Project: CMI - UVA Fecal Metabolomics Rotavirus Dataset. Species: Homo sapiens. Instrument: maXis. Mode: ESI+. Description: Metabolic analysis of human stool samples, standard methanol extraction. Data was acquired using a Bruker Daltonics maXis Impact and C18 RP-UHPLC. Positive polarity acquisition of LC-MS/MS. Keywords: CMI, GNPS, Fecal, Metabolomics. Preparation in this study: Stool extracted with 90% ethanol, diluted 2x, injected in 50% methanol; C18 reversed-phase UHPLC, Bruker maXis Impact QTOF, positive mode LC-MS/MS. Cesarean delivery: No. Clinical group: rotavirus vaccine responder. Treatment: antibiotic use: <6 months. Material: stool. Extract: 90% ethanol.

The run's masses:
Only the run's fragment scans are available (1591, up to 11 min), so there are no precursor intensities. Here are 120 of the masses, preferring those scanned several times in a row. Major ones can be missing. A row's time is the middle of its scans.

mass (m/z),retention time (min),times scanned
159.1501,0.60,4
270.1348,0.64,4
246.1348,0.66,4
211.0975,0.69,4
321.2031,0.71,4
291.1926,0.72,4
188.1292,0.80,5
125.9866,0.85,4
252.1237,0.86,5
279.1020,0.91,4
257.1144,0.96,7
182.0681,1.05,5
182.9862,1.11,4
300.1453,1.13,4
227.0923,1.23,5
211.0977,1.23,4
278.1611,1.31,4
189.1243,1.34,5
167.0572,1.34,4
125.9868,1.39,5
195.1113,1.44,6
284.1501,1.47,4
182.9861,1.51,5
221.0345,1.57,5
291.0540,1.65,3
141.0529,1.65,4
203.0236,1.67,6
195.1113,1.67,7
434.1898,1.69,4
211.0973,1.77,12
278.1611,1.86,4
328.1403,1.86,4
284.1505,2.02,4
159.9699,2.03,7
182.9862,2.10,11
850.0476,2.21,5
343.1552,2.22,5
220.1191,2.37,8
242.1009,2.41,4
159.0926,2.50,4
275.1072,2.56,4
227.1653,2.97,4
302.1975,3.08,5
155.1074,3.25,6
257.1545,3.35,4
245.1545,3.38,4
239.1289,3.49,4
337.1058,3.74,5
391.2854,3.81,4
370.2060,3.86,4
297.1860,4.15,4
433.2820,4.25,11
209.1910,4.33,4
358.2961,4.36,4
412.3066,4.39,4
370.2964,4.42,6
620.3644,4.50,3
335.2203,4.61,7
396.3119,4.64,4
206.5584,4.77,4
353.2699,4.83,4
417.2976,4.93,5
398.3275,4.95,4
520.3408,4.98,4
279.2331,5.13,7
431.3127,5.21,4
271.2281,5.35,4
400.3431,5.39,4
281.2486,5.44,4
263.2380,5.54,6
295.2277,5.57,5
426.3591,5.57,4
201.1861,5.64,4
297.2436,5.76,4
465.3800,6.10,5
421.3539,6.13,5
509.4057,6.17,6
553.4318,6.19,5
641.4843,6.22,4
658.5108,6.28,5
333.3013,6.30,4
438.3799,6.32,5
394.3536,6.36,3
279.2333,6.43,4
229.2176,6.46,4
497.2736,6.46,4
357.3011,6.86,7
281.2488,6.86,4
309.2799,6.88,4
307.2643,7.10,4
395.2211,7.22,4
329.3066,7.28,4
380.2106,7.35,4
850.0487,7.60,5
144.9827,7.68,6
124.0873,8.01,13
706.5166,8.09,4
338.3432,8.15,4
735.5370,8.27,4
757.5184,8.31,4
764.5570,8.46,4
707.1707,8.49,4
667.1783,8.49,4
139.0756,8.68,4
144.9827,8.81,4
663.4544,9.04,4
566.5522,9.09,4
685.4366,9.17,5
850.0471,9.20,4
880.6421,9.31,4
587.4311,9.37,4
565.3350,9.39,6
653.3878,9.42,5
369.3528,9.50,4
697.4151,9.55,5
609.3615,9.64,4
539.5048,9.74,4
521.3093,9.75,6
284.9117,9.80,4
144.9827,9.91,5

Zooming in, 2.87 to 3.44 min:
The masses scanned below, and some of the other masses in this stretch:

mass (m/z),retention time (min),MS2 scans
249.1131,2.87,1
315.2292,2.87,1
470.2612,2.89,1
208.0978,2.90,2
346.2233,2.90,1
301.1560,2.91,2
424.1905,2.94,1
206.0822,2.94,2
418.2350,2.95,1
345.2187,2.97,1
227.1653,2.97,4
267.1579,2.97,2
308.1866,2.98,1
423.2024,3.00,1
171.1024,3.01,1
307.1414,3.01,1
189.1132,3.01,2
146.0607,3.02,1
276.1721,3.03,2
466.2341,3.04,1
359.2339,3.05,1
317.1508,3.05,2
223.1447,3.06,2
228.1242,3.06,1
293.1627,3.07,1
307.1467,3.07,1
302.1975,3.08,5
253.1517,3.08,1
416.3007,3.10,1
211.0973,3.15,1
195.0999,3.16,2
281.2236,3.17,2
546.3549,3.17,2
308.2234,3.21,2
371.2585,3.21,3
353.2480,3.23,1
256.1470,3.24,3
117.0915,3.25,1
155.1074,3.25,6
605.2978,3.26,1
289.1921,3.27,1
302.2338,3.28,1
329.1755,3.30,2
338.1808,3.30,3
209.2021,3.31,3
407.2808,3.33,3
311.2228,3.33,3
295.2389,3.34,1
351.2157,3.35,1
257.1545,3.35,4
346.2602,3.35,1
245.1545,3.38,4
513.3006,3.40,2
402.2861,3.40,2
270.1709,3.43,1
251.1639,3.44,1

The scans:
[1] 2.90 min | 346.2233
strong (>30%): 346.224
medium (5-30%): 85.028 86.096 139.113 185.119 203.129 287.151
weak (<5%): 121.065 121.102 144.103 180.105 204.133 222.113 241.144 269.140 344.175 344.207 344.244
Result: Ion formula probably C20H29N2O3+. The selected precursor is its M+1 isotope peak. (p = 0.80)

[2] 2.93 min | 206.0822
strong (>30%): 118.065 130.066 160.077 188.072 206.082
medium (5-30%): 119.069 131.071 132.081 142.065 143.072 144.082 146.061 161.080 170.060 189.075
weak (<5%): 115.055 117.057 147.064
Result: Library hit: Indolelactic acid; C11H11NO3; [M+H]+; O=C(O)C(O)Cc1c[nH]c2ccccc12.
Annotated peaks:
  m/z 115.055 C9H7+ loss of C2H5NO3
  m/z 118.065 C8H8N+ (*c1c[nH]c2ccccc12)
  m/z 130.066 C9H8N+ indolylmethyl (quinolinium)
  m/z 132.081 C9H10N+ (*Cc1c[nH]c2ccccc12)
  m/z 142.065 C10H8N+ loss of CH2O2 + H2O
  m/z 144.082 C10H10N+ loss of CH2O3
  m/z 146.061 C9H8NO+ loss of C2H4O2
  m/z 160.077 C10H10NO+ loss of CH2O2
  m/z 170.060 C11H8NO+ loss of 2 H2O
  m/z 188.072 C11H10NO2+ loss of H2O
  m/z 206.082 C11H12NO3+ (precursor)

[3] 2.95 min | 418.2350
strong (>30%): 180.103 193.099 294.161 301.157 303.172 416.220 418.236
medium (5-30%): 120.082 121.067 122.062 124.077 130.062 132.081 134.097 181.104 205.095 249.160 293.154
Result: Low-mass fragments fit 134.097 C9H12N+, 132.081 C9H10N+, 124.077 C7H10NO+, 120.082 C8H10N+. Often a marker: 120.082 (phenylalanine immonium); isomers are possible.

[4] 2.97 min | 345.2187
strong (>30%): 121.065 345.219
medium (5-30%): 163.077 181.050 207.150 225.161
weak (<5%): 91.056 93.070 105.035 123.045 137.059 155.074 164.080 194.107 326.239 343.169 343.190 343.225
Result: Ion formula probably C20H29N2O3+. (p = 0.83).
Annotated peaks:
  m/z 91.056 C7H7+
  m/z 93.070 C7H9+
  m/z 121.065 C8H9O+
  m/z 123.045 C7H7O2+
  m/z 163.077 C10H11O2+ loss of C10H18N2O
  m/z 207.150 C12H19N2O+ loss of C8H10O2
  m/z 225.161 C12H21N2O2+ loss of C8H8O
  m/z 345.219 C20H29N2O3+ (precursor)

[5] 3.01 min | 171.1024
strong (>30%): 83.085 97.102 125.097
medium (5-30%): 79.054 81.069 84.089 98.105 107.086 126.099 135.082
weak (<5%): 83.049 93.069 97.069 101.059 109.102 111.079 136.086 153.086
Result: Ion formula C9H15O3+; adduct and structure open. (p = 1.00).
Annotated peaks:
  m/z 79.054 C6H7+ loss of C3H8O3
  m/z 83.049 C5H7O+ loss of C4H8O2
  m/z 83.085 C6H11+ loss of C3H4O3
  m/z 97.102 C7H13+ loss of C2H2O3
  m/z 107.086 C8H11+ loss of CH2O2 + H2O
  m/z 125.097 C8H13O+ loss of CH2O2

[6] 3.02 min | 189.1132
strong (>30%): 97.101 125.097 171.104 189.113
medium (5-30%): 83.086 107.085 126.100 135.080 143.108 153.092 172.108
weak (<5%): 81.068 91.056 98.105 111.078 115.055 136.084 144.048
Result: C9H16O4, seen as [M+H]+. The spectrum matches Azelaic acid, O=C(O)CCCCCCCC(=O)O (MSI level 2). Lipid shorthand: FA 9:1;O2. Isomers are not excluded.
Annotated peaks:
  m/z 83.086 C6H11+ loss of C3H6O4
  m/z 97.101 C7H13+ loss of C2H4O4
  m/z 107.085 C8H11+
  m/z 125.097 C8H13O+ loss of CH2O2 + H2O
  m/z 135.080 C9H11O+ loss of 3 H2O
  m/z 143.108 C8H15O2+ loss of CH2O2
  m/z 153.092 C9H13O2+ loss of 2 H2O
  m/z 189.113 C9H17O4+ (precursor)

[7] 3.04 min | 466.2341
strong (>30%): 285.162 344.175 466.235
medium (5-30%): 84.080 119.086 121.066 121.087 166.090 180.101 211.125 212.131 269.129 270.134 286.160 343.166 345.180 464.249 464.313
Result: Low-mass fragments fit 121.087 C5H13O3+, 119.086 C9H11+.

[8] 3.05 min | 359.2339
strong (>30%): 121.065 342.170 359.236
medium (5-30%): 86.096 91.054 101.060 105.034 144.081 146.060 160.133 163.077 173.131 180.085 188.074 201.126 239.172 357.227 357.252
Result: Ion formula C21H31N2O3+; adduct and structure open. A better scan would help confirm this.

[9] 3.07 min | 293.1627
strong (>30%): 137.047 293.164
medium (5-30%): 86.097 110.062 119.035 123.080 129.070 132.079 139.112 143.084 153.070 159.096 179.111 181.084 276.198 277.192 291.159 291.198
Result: Low-mass fragments fit 129.070 C10H9+, 86.097 C5H12N+.

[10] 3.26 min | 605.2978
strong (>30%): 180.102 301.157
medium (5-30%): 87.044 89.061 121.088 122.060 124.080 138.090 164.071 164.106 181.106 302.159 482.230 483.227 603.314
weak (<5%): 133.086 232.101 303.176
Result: Likely formula C33H40N4O7 ([M+H]+, ion C33H41N4O7+). (p = 0.90). Likely class: Tetrapyrroles and derivatives.
Annotated peaks:
  m/z 87.044 C4H7O2+
  m/z 122.060 C7H8NO+
  m/z 164.071 C9H10NO2+
  m/z 180.102 C10H14NO2+
  m/z 301.157 C17H21N2O3+
  m/z 303.176 C22H23O+
  m/z 482.230 C26H32N3O6+ loss of C7H9NO

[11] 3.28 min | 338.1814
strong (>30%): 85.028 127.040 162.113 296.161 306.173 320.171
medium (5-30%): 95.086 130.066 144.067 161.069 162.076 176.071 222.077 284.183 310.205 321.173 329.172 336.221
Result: Ranked ion formulas (unconfirmed): C14H28NO8+ 0.85. If right, neutral C14H27NO8, [M+H]+. If C14H28NO8+: peaks explained: 320.171 C14H26NO7+, 222.077 C11H12NO4+, 176.071 C10H10NO2+, 162.113 C7H16NO3+, 162.076 C6H12NO4+, 144.067 C6H10NO3+, 130.066 C9H8N+, 127.040 C6H7O3+, 95.086 C7H11+, 85.028 C4H5O2+. Precursor loses H2O to 320.171.

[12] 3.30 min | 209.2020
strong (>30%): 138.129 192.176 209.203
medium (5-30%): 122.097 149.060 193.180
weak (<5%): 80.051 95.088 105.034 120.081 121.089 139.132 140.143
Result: Ion formula C13H25N2+; adduct and structure open. (p = 0.94).
Annotated peaks:
  m/z 122.097 C8H12N+ loss of C5H13N
  m/z 138.129 C9H16N+ loss of C4H9N
  m/z 192.176 C13H22N+ loss of NH3
  m/z 209.203 C13H25N2+ (precursor)

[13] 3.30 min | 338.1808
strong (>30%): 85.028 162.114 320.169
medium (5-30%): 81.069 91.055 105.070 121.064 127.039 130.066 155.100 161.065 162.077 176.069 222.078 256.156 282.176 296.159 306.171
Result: Precursor loses H2O to 320.169. Low-mass fragments fit 162.114 C7H16NO3+, 130.066 C9H8N+, 105.070 C8H9+, 91.055 C7H7+, 85.028 C4H5O2+, 81.069 C6H9+. Often a marker: 130.066 (indole methylene), 91.055 (benzyl or tropylium); isomers are possible.

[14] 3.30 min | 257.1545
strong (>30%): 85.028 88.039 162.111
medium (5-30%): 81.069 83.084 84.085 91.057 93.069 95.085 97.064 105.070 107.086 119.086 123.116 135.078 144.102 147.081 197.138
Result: Ion formula probably C17H21O2+. (p = 0.84).
Annotated peaks:
  m/z 85.028 C4H5O2+ loss of C13H16
  m/z 95.085 C7H11+ loss of C10H10O2
  m/z 105.070 C8H9+ loss of C9H12O2
  m/z 107.086 C8H11+ loss of C9H10O2
  m/z 119.086 C9H11+ loss of C8H10O2
  m/z 123.116 C9H15+ loss of C8H6O2
  m/z 147.081 C10H11O+ loss of C7H10O

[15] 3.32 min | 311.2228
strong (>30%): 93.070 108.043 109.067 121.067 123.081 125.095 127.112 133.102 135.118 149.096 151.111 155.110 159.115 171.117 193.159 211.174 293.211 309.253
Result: Ion formula C18H31O4+; adduct and structure open.

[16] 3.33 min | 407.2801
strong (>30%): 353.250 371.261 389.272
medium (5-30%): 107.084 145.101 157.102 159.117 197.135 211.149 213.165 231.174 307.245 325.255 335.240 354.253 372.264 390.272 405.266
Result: C24H38O5, [M+H]+: 3-alpha-7-beta-12-keto or an isomer (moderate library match). CC(CCC(=O)O)C1CCC2C3C(O)CC4CC(O)CCC4(C)C3CC(=O)C12C.
Annotated peaks:
  m/z 145.101 C11H13+
  m/z 157.102 C12H13+
  m/z 159.117 C12H15+
  m/z 211.149 C16H19+
  m/z 213.165 C16H21+ loss of C8H18O5
  m/z 325.255 C23H33O+
  m/z 335.240 C24H31O+
  m/z 353.250 C24H33O2+ loss of 3 H2O
  m/z 371.261 C24H35O3+ loss of 2 H2O
  m/z 389.272 C24H37O4+ loss of H2O

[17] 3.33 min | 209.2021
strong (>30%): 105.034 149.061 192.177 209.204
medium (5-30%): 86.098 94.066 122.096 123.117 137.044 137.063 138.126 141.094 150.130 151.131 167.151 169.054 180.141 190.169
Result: Precursor loses C3H9N to 150.130. Low-mass fragments fit 123.117 C9H15+, 122.096 C8H12N+, 94.066 C6H8N+.

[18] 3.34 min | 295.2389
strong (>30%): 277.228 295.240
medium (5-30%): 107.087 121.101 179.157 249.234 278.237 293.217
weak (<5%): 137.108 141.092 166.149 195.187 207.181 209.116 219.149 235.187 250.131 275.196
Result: Ion formula C17H31N2O2+; adduct and structure open. (p = 0.97).
Annotated peaks:
  m/z 121.101 C9H13+ loss of C8H18N2O2
  m/z 137.108 C8H13N2+ loss of C9H18O2
  m/z 141.092 C8H13O2+ loss of C9H18N2
  m/z 195.187 C12H23N2+ loss of C5H8O2
  m/z 249.234 C16H29N2+ loss of CH2O2
  m/z 277.228 C17H29N2O+ loss of H2O
  m/z 278.237 C17H30N2O+•
  m/z 295.240 C17H31N2O2+ (precursor)

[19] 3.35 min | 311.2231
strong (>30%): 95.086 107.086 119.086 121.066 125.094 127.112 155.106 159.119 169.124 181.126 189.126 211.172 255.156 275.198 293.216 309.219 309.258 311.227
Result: Likely formula C18H30O4 ([M+H]+, ion C18H31O4+). Much of the strong signal is not assigned to this ion.

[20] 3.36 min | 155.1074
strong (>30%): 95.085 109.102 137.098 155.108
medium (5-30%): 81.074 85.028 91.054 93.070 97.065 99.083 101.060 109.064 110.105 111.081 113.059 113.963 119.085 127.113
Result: Likely formula C9H14O2 ([M+H]+, ion C9H15O2+). (p = 0.90).
Chance of each structure for C9H14O2 [M+H]+:
  5-pent-1-enyloxolan-2-one, CCCC=CC1CCC(=O)O1, p=14%
  5-(3-methylbut-1-enyl)oxolan-2-one, CC(C)C=CC1CCC(=O)O1, p=4%
  not listed, p=82%
Annotated peaks:
  m/z 85.028 C4H5O2+ loss of C5H10
  m/z 91.054 C7H7+
  m/z 93.070 C7H9+ loss of C2H6O2
  m/z 95.085 C7H11+ loss of C2H4O2
  m/z 97.065 C6H9O+ loss of C3H6O
  m/z 101.060 C5H9O2+ loss of C4H6
  m/z 109.102 C8H13+ loss of CH2O2
  m/z 111.081 C7H11O+ loss of C2H4O
  m/z 113.059 C6H9O2+ loss of C3H6
  m/z 127.113 C8H15O+ loss of CO
  m/z 155.108 C9H15O2+ (precursor)

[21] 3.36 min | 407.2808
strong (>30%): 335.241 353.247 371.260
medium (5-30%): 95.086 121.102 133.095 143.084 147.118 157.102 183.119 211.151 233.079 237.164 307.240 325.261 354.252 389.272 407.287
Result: Ion formula C24H39O5+; adduct and structure open.

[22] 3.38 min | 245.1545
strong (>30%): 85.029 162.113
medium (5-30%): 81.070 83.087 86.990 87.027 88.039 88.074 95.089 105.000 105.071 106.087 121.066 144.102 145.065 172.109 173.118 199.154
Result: Ion formula probably C16H21O2+. A better scan would help confirm this. (p = 0.81).
Annotated peaks:
  m/z 81.070 C6H9+ loss of C10H12O2
  m/z 83.087 C6H11+ loss of C10H10O2
  m/z 85.029 C4H5O2+ loss of C12H16
  m/z 145.065 C10H9O+ loss of C6H12O

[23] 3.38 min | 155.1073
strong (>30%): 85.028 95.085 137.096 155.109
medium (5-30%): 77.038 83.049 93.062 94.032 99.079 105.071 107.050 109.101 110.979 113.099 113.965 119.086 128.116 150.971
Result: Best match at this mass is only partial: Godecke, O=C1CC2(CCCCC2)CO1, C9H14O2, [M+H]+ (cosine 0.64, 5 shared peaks). Ranked ion formulas (unconfirmed): C9H15O2+ 0.93. If C9H15O2+: assigned product ions: 137.096 C9H13O+, 119.086 C9H11+, 109.101 C8H13+, 107.050 C7H7O+, 105.071 C8H9+, 95.085 C7H11+, 85.028 C4H5O2+, 83.049 C5H7O+, 77.038 C6H5+. Precursor loses H2O to 137.096, 2 H2O to 119.086, CH2O2 to 109.101, C2H4O2 to 95.085.

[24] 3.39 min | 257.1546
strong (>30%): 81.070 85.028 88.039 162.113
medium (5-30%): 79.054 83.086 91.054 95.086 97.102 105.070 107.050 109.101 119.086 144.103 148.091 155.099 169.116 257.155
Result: Ion formula probably C17H21O2+. A better scan would help confirm this. (p = 0.90).
Annotated peaks:
  m/z 79.054 C6H7+ loss of C11H14O2
  m/z 81.070 C6H9+ loss of C11H12O2
  m/z 83.086 C6H11+ loss of C11H10O2
  m/z 85.028 C4H5O2+ loss of C13H16
  m/z 91.054 C7H7+ loss of C10H14O2
  m/z 95.086 C7H11+ loss of C10H10O2
  m/z 97.102 C7H13+ loss of C10H8O2
  m/z 105.070 C8H9+ loss of C9H12O2
  m/z 107.050 C7H7O+ loss of C10H14O
  m/z 109.101 C8H13+ loss of C9H8O2
  m/z 119.086 C9H11+ loss of C8H10O2
  m/z 257.155 C17H21O2+ (precursor)

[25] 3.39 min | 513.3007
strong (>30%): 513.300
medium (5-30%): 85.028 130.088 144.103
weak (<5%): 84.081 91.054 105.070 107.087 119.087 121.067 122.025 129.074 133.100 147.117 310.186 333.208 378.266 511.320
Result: Low-mass fragments fit 147.117 C11H15+, 144.103 C7H14NO2+, 130.088 C6H12NO2+, 119.087 C9H11+, 107.087 C8H11+, 105.070 C8H9+, 85.028 C4H5O2+, 84.081 C5H10N+.

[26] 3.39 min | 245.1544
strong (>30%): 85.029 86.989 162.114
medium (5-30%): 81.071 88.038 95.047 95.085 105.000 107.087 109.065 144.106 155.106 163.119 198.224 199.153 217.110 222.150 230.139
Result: Ion formula probably C16H21O2+.

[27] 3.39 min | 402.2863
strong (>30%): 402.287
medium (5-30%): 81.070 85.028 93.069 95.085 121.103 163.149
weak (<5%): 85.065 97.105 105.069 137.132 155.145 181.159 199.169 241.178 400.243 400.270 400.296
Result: Ion formula probably C21H40NO6+.

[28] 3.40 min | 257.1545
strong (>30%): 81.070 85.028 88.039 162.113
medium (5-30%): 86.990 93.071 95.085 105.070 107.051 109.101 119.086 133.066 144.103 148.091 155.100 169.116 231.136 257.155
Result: Ion formula probably C17H21O2+. A better scan would help confirm this. (p = 0.81).
Annotated peaks:
  m/z 81.070 C6H9+ loss of C11H12O2
  m/z 85.028 C4H5O2+ loss of C13H16
  m/z 93.071 C7H9+ loss of C10H12O2
  m/z 95.085 C7H11+ loss of C10H10O2
  m/z 105.070 C8H9+ loss of C9H12O2
  m/z 107.051 C7H7O+ loss of C10H14O
  m/z 109.101 C8H13+ loss of C9H8O2
  m/z 119.086 C9H11+ loss of C8H10O2
  m/z 133.066 C9H9O+ loss of C8H12O
  m/z 257.155 C17H21O2+ (precursor)

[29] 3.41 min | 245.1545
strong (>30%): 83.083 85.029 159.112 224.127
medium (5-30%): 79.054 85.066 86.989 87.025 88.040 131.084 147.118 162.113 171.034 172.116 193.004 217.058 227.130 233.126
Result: Ion formula probably C16H21O2+. Much of the strong signal is not assigned to this ion.

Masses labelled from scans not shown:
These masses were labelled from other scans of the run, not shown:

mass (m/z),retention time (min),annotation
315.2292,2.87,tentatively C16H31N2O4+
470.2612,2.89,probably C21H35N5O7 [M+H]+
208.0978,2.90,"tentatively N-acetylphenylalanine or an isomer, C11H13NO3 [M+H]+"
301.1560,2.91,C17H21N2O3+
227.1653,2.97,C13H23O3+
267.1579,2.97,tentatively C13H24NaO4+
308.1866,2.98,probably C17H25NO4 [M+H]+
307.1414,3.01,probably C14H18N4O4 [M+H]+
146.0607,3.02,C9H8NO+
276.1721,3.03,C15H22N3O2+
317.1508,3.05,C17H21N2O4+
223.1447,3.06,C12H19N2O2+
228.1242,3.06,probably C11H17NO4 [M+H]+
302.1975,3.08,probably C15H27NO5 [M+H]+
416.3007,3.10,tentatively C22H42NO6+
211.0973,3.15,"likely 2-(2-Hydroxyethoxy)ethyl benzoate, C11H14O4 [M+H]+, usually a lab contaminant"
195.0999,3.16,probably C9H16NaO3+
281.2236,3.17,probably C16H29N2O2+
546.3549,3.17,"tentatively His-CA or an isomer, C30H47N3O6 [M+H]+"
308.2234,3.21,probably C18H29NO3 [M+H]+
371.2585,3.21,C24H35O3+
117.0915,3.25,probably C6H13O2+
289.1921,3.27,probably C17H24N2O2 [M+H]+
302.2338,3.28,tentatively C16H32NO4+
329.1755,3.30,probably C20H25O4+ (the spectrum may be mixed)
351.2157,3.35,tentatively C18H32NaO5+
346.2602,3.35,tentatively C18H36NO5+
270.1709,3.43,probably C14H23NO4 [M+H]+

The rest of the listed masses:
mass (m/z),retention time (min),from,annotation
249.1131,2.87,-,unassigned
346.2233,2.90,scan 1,perhaps an isotope peak of C20H29N2O3+
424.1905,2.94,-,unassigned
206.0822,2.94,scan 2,"putatively Indolelactic acid, C11H11NO3 [M+H]+"
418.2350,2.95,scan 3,unassigned
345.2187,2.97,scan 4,tentatively C20H29N2O3+
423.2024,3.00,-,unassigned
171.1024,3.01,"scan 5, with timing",probably [M+H-H2O]+ of the molecule that gives 189.1132 (putatively Azelaic acid)
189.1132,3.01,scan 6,"putatively Azelaic acid, C9H16O4 [M+H]+"
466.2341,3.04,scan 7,unassigned
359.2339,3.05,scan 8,probably C21H31N2O3+
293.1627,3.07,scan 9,unassigned
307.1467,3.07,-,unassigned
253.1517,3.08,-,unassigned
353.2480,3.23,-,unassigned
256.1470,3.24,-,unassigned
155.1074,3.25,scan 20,probably C9H14O2 [M+H]+
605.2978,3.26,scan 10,probably C33H40N4O7 [M+H]+
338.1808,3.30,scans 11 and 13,unassigned
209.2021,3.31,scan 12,C13H25N2+
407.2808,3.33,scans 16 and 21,"tentatively 3-alpha-7-beta-12-keto or an isomer, C24H38O5 [M+H]+"
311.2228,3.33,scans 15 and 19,probably C18H30O4 [M+H]+ (the spectrum may be mixed)
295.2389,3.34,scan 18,C17H31N2O2+
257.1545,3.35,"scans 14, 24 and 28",tentatively C17H21O2+
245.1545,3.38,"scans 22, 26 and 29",tentatively C16H21O2+
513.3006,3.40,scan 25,unassigned
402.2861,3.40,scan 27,tentatively C21H40NO6+
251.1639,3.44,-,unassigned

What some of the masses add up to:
- At 3.01 min, 2 masses probably come from one molecule, putatively Azelaic acid (C9H16O4): 189.1132 [M+H]+ and 171.1024 [M+H-H2O]+.